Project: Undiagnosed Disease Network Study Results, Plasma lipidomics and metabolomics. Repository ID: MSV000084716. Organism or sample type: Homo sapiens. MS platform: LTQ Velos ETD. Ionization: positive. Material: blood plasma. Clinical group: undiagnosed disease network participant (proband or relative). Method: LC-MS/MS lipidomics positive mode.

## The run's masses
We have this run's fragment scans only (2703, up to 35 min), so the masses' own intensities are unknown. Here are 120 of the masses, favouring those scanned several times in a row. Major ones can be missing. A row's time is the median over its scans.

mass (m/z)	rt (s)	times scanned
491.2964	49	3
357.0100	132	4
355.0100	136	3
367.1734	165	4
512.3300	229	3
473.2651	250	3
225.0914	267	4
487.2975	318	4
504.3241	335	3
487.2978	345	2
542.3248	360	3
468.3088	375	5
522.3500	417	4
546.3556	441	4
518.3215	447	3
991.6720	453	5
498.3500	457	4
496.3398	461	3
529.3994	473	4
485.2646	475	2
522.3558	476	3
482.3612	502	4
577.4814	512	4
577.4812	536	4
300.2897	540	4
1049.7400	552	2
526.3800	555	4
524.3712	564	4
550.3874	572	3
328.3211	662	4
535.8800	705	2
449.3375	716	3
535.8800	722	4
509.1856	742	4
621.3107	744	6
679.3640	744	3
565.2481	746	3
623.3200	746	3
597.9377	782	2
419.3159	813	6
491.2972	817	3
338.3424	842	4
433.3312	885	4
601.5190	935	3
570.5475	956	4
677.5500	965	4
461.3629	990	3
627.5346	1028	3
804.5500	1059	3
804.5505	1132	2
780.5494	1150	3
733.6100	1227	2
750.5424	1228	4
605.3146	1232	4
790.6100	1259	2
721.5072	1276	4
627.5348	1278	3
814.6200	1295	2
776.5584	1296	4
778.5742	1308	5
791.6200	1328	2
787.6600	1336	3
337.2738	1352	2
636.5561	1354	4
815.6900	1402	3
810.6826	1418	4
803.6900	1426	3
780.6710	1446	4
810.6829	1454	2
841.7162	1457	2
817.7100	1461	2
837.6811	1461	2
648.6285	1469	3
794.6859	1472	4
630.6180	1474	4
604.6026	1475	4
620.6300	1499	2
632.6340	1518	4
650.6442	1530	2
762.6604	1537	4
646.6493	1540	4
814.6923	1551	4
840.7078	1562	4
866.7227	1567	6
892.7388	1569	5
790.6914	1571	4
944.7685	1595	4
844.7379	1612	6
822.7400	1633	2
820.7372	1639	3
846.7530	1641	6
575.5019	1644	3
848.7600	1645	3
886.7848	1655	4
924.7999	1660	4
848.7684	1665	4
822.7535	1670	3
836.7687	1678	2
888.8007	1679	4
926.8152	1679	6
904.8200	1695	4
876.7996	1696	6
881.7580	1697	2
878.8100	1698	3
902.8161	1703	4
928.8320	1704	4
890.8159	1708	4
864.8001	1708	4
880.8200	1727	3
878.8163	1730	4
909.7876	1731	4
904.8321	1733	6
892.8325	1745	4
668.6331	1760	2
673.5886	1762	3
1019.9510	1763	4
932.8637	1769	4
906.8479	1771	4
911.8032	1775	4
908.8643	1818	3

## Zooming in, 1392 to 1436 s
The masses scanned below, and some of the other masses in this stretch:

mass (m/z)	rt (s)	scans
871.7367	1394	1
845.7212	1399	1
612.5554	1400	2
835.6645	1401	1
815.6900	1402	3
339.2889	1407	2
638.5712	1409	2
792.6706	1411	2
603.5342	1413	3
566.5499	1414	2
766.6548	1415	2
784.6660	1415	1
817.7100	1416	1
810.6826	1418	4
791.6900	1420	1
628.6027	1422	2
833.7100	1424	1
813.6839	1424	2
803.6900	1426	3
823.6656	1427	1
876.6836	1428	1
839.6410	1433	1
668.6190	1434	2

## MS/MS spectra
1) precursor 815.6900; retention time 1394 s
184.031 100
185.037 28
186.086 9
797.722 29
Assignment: Tentatively the lipid SM 42:2;O2 (C47H93N2O6P, [M+H]+). The selected precursor is its M+2 isotope peak.

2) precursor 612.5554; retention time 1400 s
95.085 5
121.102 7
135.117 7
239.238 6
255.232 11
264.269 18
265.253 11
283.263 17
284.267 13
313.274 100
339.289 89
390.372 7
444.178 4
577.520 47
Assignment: DG 16:0_18:1, C37H70O5, [M+NH4]+; diacylglycerol by its class-specific fragments.
Peaks: 577.520 = C37H69O4+ | 339.289 = C21H39O3+ | 313.274 = C19H37O3+ | 283.263 = C18H35O2+ | 265.253 = C18H33O+ | 264.269 = C18H34N+ | 255.232 = C16H31O2+ | 239.238 = C16H31O+ | 135.117 = C10H15+ | 121.102 = C9H13+ | 95.085 = C7H11+

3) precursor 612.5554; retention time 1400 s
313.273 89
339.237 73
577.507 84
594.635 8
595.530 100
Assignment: Ion formula C37H74NO5+; adduct and structure open. Likely class: Glycerolipids.
Peaks: 595.530 = C37H71O5+ | 313.273 = C19H37O3+

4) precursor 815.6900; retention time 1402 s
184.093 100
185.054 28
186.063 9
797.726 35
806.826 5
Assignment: Ion formula probably C47H94N2O6P+. The selected precursor is its M+2 isotope peak.

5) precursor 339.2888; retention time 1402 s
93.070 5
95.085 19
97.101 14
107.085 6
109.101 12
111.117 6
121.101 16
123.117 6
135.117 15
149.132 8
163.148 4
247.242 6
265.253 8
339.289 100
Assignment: Ion formula C21H39O3+; adduct and structure open.
Peaks: 339.289 = C21H39O3+ precursor | 265.253 = C18H33O+ | 247.242 = C18H31+ | 163.148 = C12H19+ | 149.132 = C11H17+ | 135.117 = C10H15+ | 123.117 = C9H15+ | 121.101 = C9H13+ | 111.117 = C8H15+ | 109.101 = C8H13+ | 107.085 = C8H11+ | 97.101 = C7H13+ | 95.085 = C7H11+ | 93.070 = C7H9+

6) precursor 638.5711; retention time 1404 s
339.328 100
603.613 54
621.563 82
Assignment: Ion formula probably C39H76NO5+. A better scan would help confirm this.

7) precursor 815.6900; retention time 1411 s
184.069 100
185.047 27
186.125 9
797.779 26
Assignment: Ion formula probably C47H94N2O6P+. The selected precursor is its M+2 isotope peak.

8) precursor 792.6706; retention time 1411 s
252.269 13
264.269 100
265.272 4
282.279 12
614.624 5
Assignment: Probably HexCer 42:2;O2, C48H91NO8, as [M+H-H2O]+.
Peaks: 614.624 = C42H80NO+ | 282.279 = C18H36NO+ | 264.269 = C18H34N+ | 252.269 = C17H34N+

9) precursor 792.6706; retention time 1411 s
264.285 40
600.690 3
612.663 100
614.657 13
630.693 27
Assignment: Ion formula C48H90NO7+; adduct and structure open. A better scan would help confirm this.

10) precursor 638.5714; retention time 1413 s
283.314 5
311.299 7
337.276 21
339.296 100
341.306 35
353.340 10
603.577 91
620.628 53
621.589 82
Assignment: Ion formula probably C39H76NO5+. A better scan would help confirm this. Much of the strong signal is not assigned to this ion.

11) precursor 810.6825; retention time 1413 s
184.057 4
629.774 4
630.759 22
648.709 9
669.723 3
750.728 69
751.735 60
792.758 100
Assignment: Ion formula C48H92NO8+; adduct and structure open. A better scan would help confirm this. Much of the strong signal is not assigned to this ion.

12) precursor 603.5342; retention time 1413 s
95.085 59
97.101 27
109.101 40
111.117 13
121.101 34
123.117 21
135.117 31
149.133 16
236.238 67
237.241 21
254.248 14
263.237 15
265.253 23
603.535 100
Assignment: Ion formula C39H71O4+; adduct and structure open. Likely class: Glycerolipids.
Peaks: 603.535 = C39H71O4+ precursor | 265.253 = C18H33O+ | 263.237 = C18H31O+ | 149.133 = C11H17+ | 135.117 = C10H15+ | 123.117 = C9H15+ | 121.101 = C9H13+ | 111.117 = C8H15+ | 109.101 = C8H13+ | 97.101 = C7H13+ | 95.085 = C7H11+

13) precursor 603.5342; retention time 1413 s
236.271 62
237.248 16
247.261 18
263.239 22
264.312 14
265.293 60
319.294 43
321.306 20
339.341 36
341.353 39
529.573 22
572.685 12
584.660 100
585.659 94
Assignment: Ion formula probably C39H71O4+.

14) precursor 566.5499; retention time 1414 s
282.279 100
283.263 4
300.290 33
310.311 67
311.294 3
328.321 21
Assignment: Likely formula C36H71NO3 ([M+H]+, ion C36H72NO3+). Likely class: Fatty Acyls.
Structure candidates for C36H71NO3 [M+H]+, most likely first: N-hexadecanoyl-N-(2-hydroxyethyl)octadecanamide, CCCCCCCCCCCCCCCCCC(=O)N(CCO)C(=O)CCCCCCCCCCCCCCC: 0.06 | CCCCCCCCCCCCCCCCCC(=O)NCCOC(=O)CCCCCCCCCCCCCCC (in silico): 0.03 | CCCCCCCCCCCCCCCCCC(=O)OCCNC(=O)CCCCCCCCCCCCCCC (in silico): 0.03 | other: 0.88
Peaks: 328.321 = C20H42NO2+ | 310.311 = C20H40NO+ | 300.290 = C18H38NO2+ | 283.263 = C18H35O2+ | 282.279 = C18H36NO+

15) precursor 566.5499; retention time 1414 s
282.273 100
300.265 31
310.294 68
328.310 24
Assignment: Ion formula probably C36H72NO3+. A better scan would help confirm this. Much of the strong signal is not assigned to this ion.

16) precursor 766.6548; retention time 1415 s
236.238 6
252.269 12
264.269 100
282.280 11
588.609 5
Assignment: Likely formula C46H89NO8 ([M+H-H2O]+, ion C46H88NO7+). Likely class: Sphingolipids.
Peaks: 588.609 = C40H78NO+ | 282.280 = C18H36NO+ | 264.269 = C18H34N+ | 252.269 = C17H34N+ | 236.238 = C16H30N+

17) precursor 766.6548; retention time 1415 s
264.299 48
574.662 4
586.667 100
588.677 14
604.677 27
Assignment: Ion formula C46H88NO7+; adduct and structure open. A better scan would help confirm this.

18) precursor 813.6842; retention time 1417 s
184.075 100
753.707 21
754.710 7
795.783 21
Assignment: Lipid: SM 42:2;O2 (C47H93N2O6P, [M+H]+).
Peaks: 184.075 = C12H10NO+

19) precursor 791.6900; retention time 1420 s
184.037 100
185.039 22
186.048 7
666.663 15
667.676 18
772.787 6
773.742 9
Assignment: Tentatively the lipid SM 40:0;O2 (C45H93N2O6P, [M+H]+). The selected precursor is its M+2 isotope peak.

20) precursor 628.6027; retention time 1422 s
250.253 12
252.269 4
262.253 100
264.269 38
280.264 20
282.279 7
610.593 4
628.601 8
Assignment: Lipid: Cer 42:3;O2 (C42H79NO3, [M+H-H2O]+). Sum composition; the individual chains are not resolved.
Peaks: 628.601 = C42H78NO2+ precursor | 282.279 = C18H36NO+ | 280.264 = C18H34NO+ | 264.269 = C18H34N+ | 262.253 = C18H32N+ | 252.269 = C17H34N+ | 250.253 = C17H32N+

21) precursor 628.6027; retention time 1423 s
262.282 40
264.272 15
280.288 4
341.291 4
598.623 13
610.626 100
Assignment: Ion formula C42H78NO2+; adduct and structure open. A better scan would help confirm this. Much of the strong signal is not assigned to this ion.

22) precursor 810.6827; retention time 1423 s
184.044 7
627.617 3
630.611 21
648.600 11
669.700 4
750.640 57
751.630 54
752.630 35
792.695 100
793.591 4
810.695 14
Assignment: Ion formula probably C48H92NO8+. A better scan would help confirm this.

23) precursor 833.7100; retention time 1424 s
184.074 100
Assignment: Probably SM 42:0;O3, C47H97N2O7P, as [M+H]+.
Peaks: 184.074 = C5H15NO4P+

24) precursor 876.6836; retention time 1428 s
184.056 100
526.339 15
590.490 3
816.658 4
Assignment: Ion formula probably C52H95NO7P+. A better scan would help confirm this.

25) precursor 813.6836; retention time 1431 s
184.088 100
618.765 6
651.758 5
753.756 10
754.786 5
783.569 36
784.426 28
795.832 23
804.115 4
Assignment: Likely formula C47H93N2O6P ([M+H]+, ion C47H94N2O6P+). Likely class: Sphingolipids. A better scan would help confirm this.
Peaks: 184.088 = C13H12O+•

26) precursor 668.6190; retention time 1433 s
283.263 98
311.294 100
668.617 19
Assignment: Ion formula probably C41H82NO5+.
Peaks: 668.617 = C41H82NO5+ precursor | 311.294 = C20H39O2+ | 283.263 = C18H35O2+

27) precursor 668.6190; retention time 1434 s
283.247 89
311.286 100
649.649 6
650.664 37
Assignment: Ion formula probably C41H82NO5+. A better scan would help confirm this. Much of the strong signal is not assigned to this ion.

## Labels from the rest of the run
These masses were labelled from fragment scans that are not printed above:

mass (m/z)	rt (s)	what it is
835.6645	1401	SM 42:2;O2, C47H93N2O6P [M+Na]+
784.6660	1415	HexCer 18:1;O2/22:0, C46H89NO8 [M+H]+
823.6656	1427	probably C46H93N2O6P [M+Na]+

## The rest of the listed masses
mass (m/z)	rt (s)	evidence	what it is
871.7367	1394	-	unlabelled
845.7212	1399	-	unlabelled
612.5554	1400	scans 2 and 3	DG 16:0_18:1, C37H70O5 [M+NH4]+
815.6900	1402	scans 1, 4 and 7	perhaps an isotope peak of C47H94N2O6P+
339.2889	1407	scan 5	C21H39O3+
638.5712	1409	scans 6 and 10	tentatively C39H76NO5+
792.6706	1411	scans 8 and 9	likely HexCer 42:2;O2, C48H91NO8 [M+H-H2O]+
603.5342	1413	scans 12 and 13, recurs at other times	C39H71O4+ (perhaps background, or a peak's tail)
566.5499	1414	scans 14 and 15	probably C36H71NO3 [M+H]+
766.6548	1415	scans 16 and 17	probably C46H89NO8 [M+H-H2O]+
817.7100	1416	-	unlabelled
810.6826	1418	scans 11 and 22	probably C48H92NO8+ (the spectrum may be mixed)
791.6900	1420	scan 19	perhaps an isotope peak of C45H94N2O6P+
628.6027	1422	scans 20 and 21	Cer 42:3;O2, C42H79NO3 [M+H-H2O]+
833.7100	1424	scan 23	likely SM 42:0;O3, C47H97N2O7P [M+H]+
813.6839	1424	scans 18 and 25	SM 42:2;O2, C47H93N2O6P [M+H]+
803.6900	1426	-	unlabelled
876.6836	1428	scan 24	tentatively C52H95NO7P+
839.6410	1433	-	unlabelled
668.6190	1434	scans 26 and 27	tentatively C41H82NO5+